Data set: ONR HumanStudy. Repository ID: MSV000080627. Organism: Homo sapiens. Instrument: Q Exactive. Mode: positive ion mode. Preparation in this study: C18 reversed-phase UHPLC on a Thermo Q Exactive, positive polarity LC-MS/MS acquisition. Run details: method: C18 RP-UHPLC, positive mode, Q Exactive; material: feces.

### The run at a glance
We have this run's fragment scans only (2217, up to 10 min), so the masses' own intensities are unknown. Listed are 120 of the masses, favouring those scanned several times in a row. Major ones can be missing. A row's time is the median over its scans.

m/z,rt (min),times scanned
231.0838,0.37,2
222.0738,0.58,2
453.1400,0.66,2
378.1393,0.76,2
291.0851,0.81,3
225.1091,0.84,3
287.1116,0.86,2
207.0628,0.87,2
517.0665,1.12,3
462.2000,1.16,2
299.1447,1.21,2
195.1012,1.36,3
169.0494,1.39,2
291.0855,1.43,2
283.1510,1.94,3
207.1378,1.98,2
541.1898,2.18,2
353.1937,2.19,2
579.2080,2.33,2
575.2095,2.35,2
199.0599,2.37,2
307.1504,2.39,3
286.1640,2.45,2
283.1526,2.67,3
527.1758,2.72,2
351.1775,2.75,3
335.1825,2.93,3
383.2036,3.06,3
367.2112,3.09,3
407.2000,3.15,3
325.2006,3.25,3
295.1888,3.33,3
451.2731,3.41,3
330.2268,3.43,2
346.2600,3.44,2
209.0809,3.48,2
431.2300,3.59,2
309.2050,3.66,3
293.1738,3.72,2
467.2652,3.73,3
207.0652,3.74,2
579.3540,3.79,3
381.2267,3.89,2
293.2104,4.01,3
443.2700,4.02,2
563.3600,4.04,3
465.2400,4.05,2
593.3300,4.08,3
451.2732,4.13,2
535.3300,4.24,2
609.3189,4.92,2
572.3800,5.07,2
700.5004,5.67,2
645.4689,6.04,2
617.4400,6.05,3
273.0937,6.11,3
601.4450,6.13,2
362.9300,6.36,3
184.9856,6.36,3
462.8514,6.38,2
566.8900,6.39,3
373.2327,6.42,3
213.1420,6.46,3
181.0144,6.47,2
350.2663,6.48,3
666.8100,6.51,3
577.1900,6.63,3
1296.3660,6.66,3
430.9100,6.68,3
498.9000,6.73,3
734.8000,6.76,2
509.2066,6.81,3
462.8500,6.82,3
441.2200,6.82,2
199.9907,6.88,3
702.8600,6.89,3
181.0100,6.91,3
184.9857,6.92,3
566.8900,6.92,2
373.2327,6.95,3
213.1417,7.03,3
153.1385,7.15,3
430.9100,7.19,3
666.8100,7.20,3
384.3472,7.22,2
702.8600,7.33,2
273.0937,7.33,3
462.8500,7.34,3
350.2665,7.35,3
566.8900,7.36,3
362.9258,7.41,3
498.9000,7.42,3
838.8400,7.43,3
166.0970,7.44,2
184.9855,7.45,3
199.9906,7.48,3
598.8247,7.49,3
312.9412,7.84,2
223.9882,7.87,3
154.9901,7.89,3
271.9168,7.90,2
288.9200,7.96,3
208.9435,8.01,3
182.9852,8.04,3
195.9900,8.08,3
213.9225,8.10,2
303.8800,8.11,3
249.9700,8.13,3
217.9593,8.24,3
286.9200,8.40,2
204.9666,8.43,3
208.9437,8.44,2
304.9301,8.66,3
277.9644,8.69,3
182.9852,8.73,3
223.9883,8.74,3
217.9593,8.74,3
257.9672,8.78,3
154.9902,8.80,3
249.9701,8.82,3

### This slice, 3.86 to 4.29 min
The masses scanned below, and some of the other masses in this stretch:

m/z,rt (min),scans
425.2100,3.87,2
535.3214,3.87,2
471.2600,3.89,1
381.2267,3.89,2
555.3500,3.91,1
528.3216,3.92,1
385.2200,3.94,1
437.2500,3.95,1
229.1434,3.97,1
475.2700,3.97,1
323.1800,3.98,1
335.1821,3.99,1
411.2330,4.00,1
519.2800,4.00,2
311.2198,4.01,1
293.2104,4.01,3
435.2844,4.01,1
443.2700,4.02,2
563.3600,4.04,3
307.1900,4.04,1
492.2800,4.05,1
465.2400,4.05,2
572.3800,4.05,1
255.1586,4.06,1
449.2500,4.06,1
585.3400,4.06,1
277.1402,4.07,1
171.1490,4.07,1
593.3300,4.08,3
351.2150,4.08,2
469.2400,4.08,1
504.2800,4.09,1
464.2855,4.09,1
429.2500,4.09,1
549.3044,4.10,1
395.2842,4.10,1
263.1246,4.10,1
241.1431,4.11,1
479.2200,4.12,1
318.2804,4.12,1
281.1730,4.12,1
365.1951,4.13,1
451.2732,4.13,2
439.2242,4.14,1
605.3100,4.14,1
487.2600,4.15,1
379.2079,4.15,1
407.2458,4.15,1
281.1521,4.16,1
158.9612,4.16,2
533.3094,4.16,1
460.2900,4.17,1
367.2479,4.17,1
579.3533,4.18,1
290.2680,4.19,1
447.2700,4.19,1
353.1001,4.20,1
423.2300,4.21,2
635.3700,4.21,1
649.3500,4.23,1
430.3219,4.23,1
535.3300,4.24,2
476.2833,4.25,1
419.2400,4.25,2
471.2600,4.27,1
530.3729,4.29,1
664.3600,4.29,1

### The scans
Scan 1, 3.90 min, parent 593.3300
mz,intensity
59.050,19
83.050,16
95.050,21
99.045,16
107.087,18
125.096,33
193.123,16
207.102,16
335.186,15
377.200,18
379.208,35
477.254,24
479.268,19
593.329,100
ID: Likely formula C33H44N4O6 ([M+H]+, ion C33H45N4O6+). This scan alone may not settle the call.
Fragment ions: 593.329 C33H45N4O6+ (precursor); 379.208 C21H31O6+; 377.200 C22H25N4O2+; 207.102 C12H15O3+; 193.123 C12H17O2+; 107.087 C8H11+; 99.045 C5H7O2+; 95.050 C6H7O+; 83.050 C5H7O+; 59.050 C3H7O+
Chance of each structure for C33H44N4O6 [M+H]+: Urobilinogen, CCC1=C(C)C(Cc2[nH]c(Cc3[nH]c(CC4NC(=O)C(C)=C4CC)c(C)c3CCC(=O)O)c(CCC(=O)O)c2C)NC1=O 34%; not listed 66%

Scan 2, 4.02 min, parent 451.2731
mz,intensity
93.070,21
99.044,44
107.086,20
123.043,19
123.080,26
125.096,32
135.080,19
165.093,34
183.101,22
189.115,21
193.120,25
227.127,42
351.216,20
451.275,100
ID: Low-mass fragments fit 107.086 C8H11+, 93.070 C7H9+.

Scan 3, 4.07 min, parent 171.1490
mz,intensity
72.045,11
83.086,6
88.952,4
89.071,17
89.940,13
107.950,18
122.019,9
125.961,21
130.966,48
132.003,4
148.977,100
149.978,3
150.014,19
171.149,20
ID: Ion formula probably C9H19N2O+. Much of the strong signal is not assigned to this ion.

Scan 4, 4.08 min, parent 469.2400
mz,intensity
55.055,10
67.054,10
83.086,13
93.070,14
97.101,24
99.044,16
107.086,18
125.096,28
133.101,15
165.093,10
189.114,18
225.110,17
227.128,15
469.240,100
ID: Ion formula probably C22H38NaO9+.
Fragment ions: 469.240 C22H38NaO9+ (precursor); 227.128 C12H19O4+; 133.101 C10H13+; 107.086 C8H11+; 99.044 C5H7O2+; 97.101 C7H13+; 93.070 C7H9+; 83.086 C6H11+; 67.054 C5H7+; 55.055 C4H7+

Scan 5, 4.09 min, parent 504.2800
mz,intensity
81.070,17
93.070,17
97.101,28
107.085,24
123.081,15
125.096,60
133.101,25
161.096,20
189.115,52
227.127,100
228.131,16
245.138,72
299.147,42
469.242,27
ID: Ion formula probably C24H42NO10+. This ion alone may not settle the call.
Fragment ions: 469.242 C24H37O9+ (loss of H2O + NH3); 299.147 C15H23O6+; 245.138 C12H21O5+; 227.127 C12H19O4+; 161.096 C11H13O+; 133.101 C10H13+; 107.085 C8H11+; 97.101 C7H13+; 93.070 C7H9+; 81.070 C6H9+

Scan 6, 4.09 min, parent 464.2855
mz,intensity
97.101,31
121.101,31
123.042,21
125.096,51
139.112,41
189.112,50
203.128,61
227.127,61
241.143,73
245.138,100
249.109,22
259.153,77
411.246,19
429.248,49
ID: Ion formula probably C22H42NO9+.
Fragment ions: 429.248 C22H37O8+ (loss of H2O + NH3); 259.153 C13H23O5+; 245.138 C12H21O5+; 241.143 C13H21O4+; 227.127 C12H19O4+; 203.128 C10H19O4+; 189.112 C9H17O4+; 139.112 C9H15O+; 121.101 C9H13+; 97.101 C7H13+

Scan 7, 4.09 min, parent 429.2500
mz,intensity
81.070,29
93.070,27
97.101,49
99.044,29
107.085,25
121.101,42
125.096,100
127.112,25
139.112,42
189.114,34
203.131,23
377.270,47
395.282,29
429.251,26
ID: Composition C22H37O8+; not identified further. This scan alone may not settle the call.
Fragment ions: 429.251 C22H37O8+ (precursor); 139.112 C9H15O+; 127.112 C8H15O+; 121.101 C9H13+; 107.085 C8H11+; 99.044 C5H7O2+; 97.101 C7H13+; 93.070 C7H9+; 81.070 C6H9+

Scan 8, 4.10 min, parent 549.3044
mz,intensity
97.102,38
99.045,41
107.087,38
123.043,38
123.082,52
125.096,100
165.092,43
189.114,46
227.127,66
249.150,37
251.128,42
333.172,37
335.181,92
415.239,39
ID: Low-mass fragments fit 107.087 C8H11+, 97.102 C7H13+.

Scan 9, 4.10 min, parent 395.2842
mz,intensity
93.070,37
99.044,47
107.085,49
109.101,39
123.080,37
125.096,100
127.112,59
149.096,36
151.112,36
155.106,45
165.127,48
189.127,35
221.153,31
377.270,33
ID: Low-mass fragments fit 109.101 C8H13+, 107.085 C8H11+.

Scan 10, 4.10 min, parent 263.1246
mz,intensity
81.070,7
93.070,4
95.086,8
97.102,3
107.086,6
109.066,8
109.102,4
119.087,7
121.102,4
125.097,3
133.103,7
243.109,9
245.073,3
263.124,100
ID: Ion formula probably C13H20NaO4+. This ion alone may not settle the call.
Fragment ions: 263.124 C13H20NaO4+ (precursor); 133.103 C10H13+; 121.102 C9H13+; 119.087 C9H11+; 109.102 C8H13+; 109.066 C7H9O+; 107.086 C8H11+; 97.102 C7H13+; 95.086 C7H11+; 93.070 C7H9+; 81.070 C6H9+

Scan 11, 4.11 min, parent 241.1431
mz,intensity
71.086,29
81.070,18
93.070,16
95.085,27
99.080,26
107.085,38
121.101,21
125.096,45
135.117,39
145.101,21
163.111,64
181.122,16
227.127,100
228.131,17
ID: Likely formula C13H20O4 ([M+H]+, ion C13H21O4+).
Fragment ions: 227.127 C12H19O4+ (loss of CH2); 181.122 C11H17O2+ (loss of C2H4O2); 163.111 C11H15O+ (loss of C2H6O3); 145.101 C11H13+; 135.117 C10H15+; 121.101 C9H13+; 107.085 C8H11+; 99.080 C6H11O+; 95.085 C7H11+; 93.070 C7H9+; 81.070 C6H9+; 71.086 C5H11+

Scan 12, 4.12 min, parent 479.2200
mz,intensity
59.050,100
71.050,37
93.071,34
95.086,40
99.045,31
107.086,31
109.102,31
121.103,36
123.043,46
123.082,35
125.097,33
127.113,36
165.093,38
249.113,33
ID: Low-mass fragments fit 127.113 C8H15O+, 109.102 C8H13+, 107.086 C8H11+, 95.086 C7H11+, 93.071 C7H9+, 59.050 C3H7O+.

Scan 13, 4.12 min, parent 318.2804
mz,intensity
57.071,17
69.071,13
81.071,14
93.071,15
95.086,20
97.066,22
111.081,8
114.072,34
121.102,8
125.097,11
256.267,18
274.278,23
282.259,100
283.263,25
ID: Mass differences fit 2 H2O to 282.259. Low-mass fragments fit 121.102 C9H13+, 97.066 C6H9O+, 95.086 C7H11+, 93.071 C7H9+, 81.071 C6H9+, 69.071 C5H9+, 57.071 C4H9+.

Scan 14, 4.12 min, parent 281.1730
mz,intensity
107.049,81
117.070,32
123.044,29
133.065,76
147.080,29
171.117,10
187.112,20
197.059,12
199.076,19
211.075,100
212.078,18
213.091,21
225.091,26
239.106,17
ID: Composition C14H26NaO4+; not identified further. This scan alone may not settle the call.
Fragment ions: 171.117 C13H15+; 147.080 C10H11O+; 133.065 C9H9O+; 123.044 C7H7O2+; 117.070 C9H9+; 107.049 C7H7O+
Chance of each structure for C14H26O4 [M+Na]+: Tetradecanedioic acid, O=C(O)CCCCCCCCCCCCC(=O)O 14%; not listed 86%

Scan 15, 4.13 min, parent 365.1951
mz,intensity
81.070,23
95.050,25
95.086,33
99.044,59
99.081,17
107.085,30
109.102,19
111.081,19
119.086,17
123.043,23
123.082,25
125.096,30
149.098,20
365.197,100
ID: Low-mass fragments fit 119.086 C9H11+, 111.081 C7H11O+, 109.102 C8H13+, 107.085 C8H11+, 99.081 C6H11O+, 95.086 C7H11+, 81.070 C6H9+.

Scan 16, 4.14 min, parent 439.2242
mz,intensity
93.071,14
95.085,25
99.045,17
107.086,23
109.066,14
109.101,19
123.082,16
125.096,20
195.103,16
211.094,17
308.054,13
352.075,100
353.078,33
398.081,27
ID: Low-mass fragments fit 109.101 C8H13+, 109.066 C7H9O+, 107.086 C8H11+, 95.085 C7H11+, 93.071 C7H9+.

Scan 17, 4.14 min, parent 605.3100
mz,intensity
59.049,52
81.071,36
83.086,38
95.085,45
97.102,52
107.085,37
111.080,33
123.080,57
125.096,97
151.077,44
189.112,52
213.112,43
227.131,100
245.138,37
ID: Low-mass fragments fit 107.085 C8H11+, 97.102 C7H13+, 95.085 C7H11+, 83.086 C6H11+, 81.071 C6H9+, 59.049 C3H7O+.

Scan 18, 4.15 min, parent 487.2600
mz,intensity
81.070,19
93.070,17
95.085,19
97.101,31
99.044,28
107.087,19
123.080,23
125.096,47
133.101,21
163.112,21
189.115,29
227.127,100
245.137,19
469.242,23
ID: Low-mass fragments fit 133.101 C10H13+, 107.087 C8H11+, 97.101 C7H13+, 93.070 C7H9+, 81.070 C6H9+.

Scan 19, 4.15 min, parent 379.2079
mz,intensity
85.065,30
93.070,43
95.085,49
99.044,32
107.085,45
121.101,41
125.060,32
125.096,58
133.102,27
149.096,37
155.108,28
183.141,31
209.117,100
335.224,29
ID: Ranked ion formulas (unconfirmed): C21H31O6+, score 0.09. Low-mass fragments fit 121.101 C9H13+, 107.085 C8H11+, 95.085 C7H11+, 93.070 C7H9+.

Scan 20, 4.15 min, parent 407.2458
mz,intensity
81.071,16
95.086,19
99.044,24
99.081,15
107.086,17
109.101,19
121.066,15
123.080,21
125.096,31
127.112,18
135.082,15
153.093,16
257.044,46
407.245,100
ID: Ion formula probably C23H35O6+. This ion alone may not settle the call.
Fragment ions: 407.245 C23H35O6+ (precursor); 127.112 C8H15O+; 121.066 C8H9O+; 109.101 C8H13+; 107.086 C8H11+; 99.081 C6H11O+; 99.044 C5H7O2+; 95.086 C7H11+; 81.071 C6H9+

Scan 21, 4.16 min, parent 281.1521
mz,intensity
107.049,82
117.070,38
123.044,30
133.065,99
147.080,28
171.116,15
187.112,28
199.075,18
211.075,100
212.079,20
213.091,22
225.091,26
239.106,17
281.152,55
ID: Likely formula C19H20O2 ([M+H]+, ion C19H21O2+).
Fragment ions: 281.152 C19H21O2+ (precursor); 239.106 C16H15O2+ (loss of C3H6); 225.091 C15H13O2+ (loss of C4H8); 213.091 C14H13O2+ (loss of C5H8); 211.075 C14H11O2+ (loss of C5H10); 199.075 C13H11O2+ (loss of C6H10); 187.112 C13H15O+ (loss of C6H6O); 171.116 C13H15+; 147.080 C10H11O+; 133.065 C9H9O+; 123.044 C7H7O2+; 117.070 C9H9+; 107.049 C7H7O+
Chance of each structure for C19H20O2 [M+H]+: Oc1ccc2cc1Oc1ccc(cc1)CCCC=CCC2 46%; not listed 54%

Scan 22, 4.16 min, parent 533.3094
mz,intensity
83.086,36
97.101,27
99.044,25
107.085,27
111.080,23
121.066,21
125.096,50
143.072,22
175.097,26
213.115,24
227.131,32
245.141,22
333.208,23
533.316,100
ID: Low-mass fragments fit 97.101 C7H13+, 83.086 C6H11+.

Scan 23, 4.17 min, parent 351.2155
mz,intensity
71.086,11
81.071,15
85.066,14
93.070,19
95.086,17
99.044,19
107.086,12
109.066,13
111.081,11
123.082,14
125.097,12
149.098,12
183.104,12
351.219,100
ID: Composition C20H31O5+; not identified further. This scan alone may not settle the call.
Fragment ions: 351.219 C20H31O5+ (precursor); 111.081 C7H11O+; 109.066 C7H9O+; 107.086 C8H11+; 99.044 C5H7O2+; 95.086 C7H11+; 93.070 C7H9+; 85.066 C5H9O+; 81.071 C6H9+; 71.086 C5H11+

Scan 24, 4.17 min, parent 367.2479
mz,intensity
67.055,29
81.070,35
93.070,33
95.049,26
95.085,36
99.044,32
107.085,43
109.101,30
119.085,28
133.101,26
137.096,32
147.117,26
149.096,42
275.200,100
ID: A weak lead: MG 18:4;O, C21H34O5, [M+H]+.
Fragment ions: 275.200 C18H27O2+ (loss of C3H8O3); 149.096 C10H13O+; 147.117 C11H15+; 137.096 C9H13O+; 133.101 C10H13+; 119.085 C9H11+; 109.101 C8H13+; 107.085 C8H11+; 99.044 C5H7O2+; 95.085 C7H11+; 95.049 C6H7O+; 93.070 C7H9+; 81.070 C6H9+; 67.055 C5H7+

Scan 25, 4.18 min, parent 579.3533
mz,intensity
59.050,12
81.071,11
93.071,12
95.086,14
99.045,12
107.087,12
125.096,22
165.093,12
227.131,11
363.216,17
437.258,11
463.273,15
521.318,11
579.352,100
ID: Low-mass fragments fit 107.087 C8H11+, 99.045 C5H7O2+, 95.086 C7H11+, 93.071 C7H9+, 81.071 C6H9+, 59.050 C3H7O+.

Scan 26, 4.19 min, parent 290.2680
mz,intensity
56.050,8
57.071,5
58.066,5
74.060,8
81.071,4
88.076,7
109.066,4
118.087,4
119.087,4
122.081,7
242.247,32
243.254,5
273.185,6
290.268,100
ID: Likely formula C16H35NO3 ([M+H]+, ion C16H36NO3+). Class: Organonitrogen compounds.
Fragment ions: 290.268 C16H36NO3+ (precursor); 242.247 C15H32NO+ (loss of CH4O2); 122.081 C4H12NO3+; 119.087 C9H11+; 118.087 C5H12NO2+; 109.066 C7H9O+; 88.076 C4H10NO+; 81.071 C6H9+; 74.060 C3H8NO+; 58.066 C3H8N+; 57.071 C4H9+; 56.050 C3H6N+
Chance of each structure for C16H35NO3 [M+H]+: N,N-bis(2-hydroxyethyl)dodecan-1-amine oxide, CCCCCCCCCCCC[N+]([O-])(CCO)CCO 49%; not listed 51%

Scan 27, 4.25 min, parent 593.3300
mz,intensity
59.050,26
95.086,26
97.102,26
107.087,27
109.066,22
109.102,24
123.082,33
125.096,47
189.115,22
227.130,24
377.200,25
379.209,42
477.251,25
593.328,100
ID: [M+H]+ of C33H44N4O6; best candidate, uncertain: Urobilinogen, CCC1=C(C)C(Cc2[nH]c(Cc3[nH]c(CC4NC(=O)C(C)=C4CC)c(C)c3CCC(=O)O)c(CCC(=O)O)c2C)NC1=O. Class: Tetrapyrroles and derivatives. This scan alone may not settle the call.
Fragment ions: 593.328 C33H45N4O6+ (precursor); 377.200 C22H25N4O2+; 109.102 C8H13+; 109.066 C7H9O+; 107.087 C8H11+; 97.102 C7H13+; 95.086 C7H11+; 59.050 C3H7O+
Chance of each structure for C33H44N4O6 [M+H]+: Urobilinogen, CCC1=C(C)C(Cc2[nH]c(Cc3[nH]c(CC4NC(=O)C(C)=C4CC)c(C)c3CCC(=O)O)c(CCC(=O)O)c2C)NC1=O 56%; CCC1=C(C)C(Cc2[nH]c(Cc3[nH]c(CC4NC(=O)C(CC)=C4C)c(C)c3CCC(=O)O)c(CCC(=O)O)c2C)NC1=O 5%; not listed 39%

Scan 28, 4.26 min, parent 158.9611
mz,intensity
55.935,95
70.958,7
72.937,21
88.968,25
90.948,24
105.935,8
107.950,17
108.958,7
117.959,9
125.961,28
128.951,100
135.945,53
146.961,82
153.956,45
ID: Reads as inorganic or metal-containing ion.

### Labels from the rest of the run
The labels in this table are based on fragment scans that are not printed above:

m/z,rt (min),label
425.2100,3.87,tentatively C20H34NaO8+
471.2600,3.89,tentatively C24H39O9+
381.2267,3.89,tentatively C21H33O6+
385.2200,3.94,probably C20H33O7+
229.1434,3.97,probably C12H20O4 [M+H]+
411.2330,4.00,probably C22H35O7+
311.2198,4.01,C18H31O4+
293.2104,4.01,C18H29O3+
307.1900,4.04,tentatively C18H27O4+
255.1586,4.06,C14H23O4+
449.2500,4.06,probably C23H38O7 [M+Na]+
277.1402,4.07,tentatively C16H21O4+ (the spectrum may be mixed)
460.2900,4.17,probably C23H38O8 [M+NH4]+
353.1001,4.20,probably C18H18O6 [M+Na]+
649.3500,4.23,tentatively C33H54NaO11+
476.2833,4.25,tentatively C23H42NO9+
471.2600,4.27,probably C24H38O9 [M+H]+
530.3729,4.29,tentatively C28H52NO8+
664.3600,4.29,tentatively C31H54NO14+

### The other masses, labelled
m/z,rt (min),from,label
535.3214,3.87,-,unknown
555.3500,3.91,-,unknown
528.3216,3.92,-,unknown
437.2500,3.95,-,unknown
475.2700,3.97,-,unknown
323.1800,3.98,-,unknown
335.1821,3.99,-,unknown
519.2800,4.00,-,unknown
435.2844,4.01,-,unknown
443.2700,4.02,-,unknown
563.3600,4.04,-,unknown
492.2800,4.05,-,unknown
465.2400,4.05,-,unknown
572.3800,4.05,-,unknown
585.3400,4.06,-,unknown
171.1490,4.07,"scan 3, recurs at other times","tentatively C9H19N2O+ (the spectrum may be mixed) (perhaps background, or a peak's tail)"
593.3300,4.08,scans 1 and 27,"tentatively Urobilinogen, C33H44N4O6 [M+H]+"
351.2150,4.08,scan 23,probably C20H31O5+
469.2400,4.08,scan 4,tentatively C22H38NaO9+
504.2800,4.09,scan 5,tentatively C24H42NO10+
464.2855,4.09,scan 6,tentatively C22H42NO9+
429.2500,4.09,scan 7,probably C22H37O8+
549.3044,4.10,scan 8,unknown
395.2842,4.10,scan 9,unknown
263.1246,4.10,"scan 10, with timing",probably [M+Na]+ of the molecule that gives 241.1431 (C13H20O4)
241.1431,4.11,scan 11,probably C13H20O4 [M+H]+
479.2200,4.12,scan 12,unknown
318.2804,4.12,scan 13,unknown
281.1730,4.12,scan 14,probably C14H26NaO4+
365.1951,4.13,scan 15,unknown
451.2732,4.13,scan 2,unknown
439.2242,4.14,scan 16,unknown
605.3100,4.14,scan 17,unknown
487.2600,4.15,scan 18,unknown
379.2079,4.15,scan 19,unknown
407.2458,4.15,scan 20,tentatively C23H35O6+
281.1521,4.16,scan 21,probably C19H20O2 [M+H]+
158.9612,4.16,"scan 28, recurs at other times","probably an inorganic or metal-containing ion (perhaps background, or a peak's tail)"
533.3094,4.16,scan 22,unknown
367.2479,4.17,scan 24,"tentatively MG 18:4;O, C21H34O5 [M+H]+"
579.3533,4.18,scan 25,unknown
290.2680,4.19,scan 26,probably C16H35NO3 [M+H]+
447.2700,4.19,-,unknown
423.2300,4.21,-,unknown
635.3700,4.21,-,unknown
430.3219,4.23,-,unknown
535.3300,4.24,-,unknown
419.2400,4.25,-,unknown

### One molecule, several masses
- At 4.11 min, 2 masses probably come from one molecule, C13H20O4: 241.1431 [M+H]+ and 263.1246 [M+Na]+.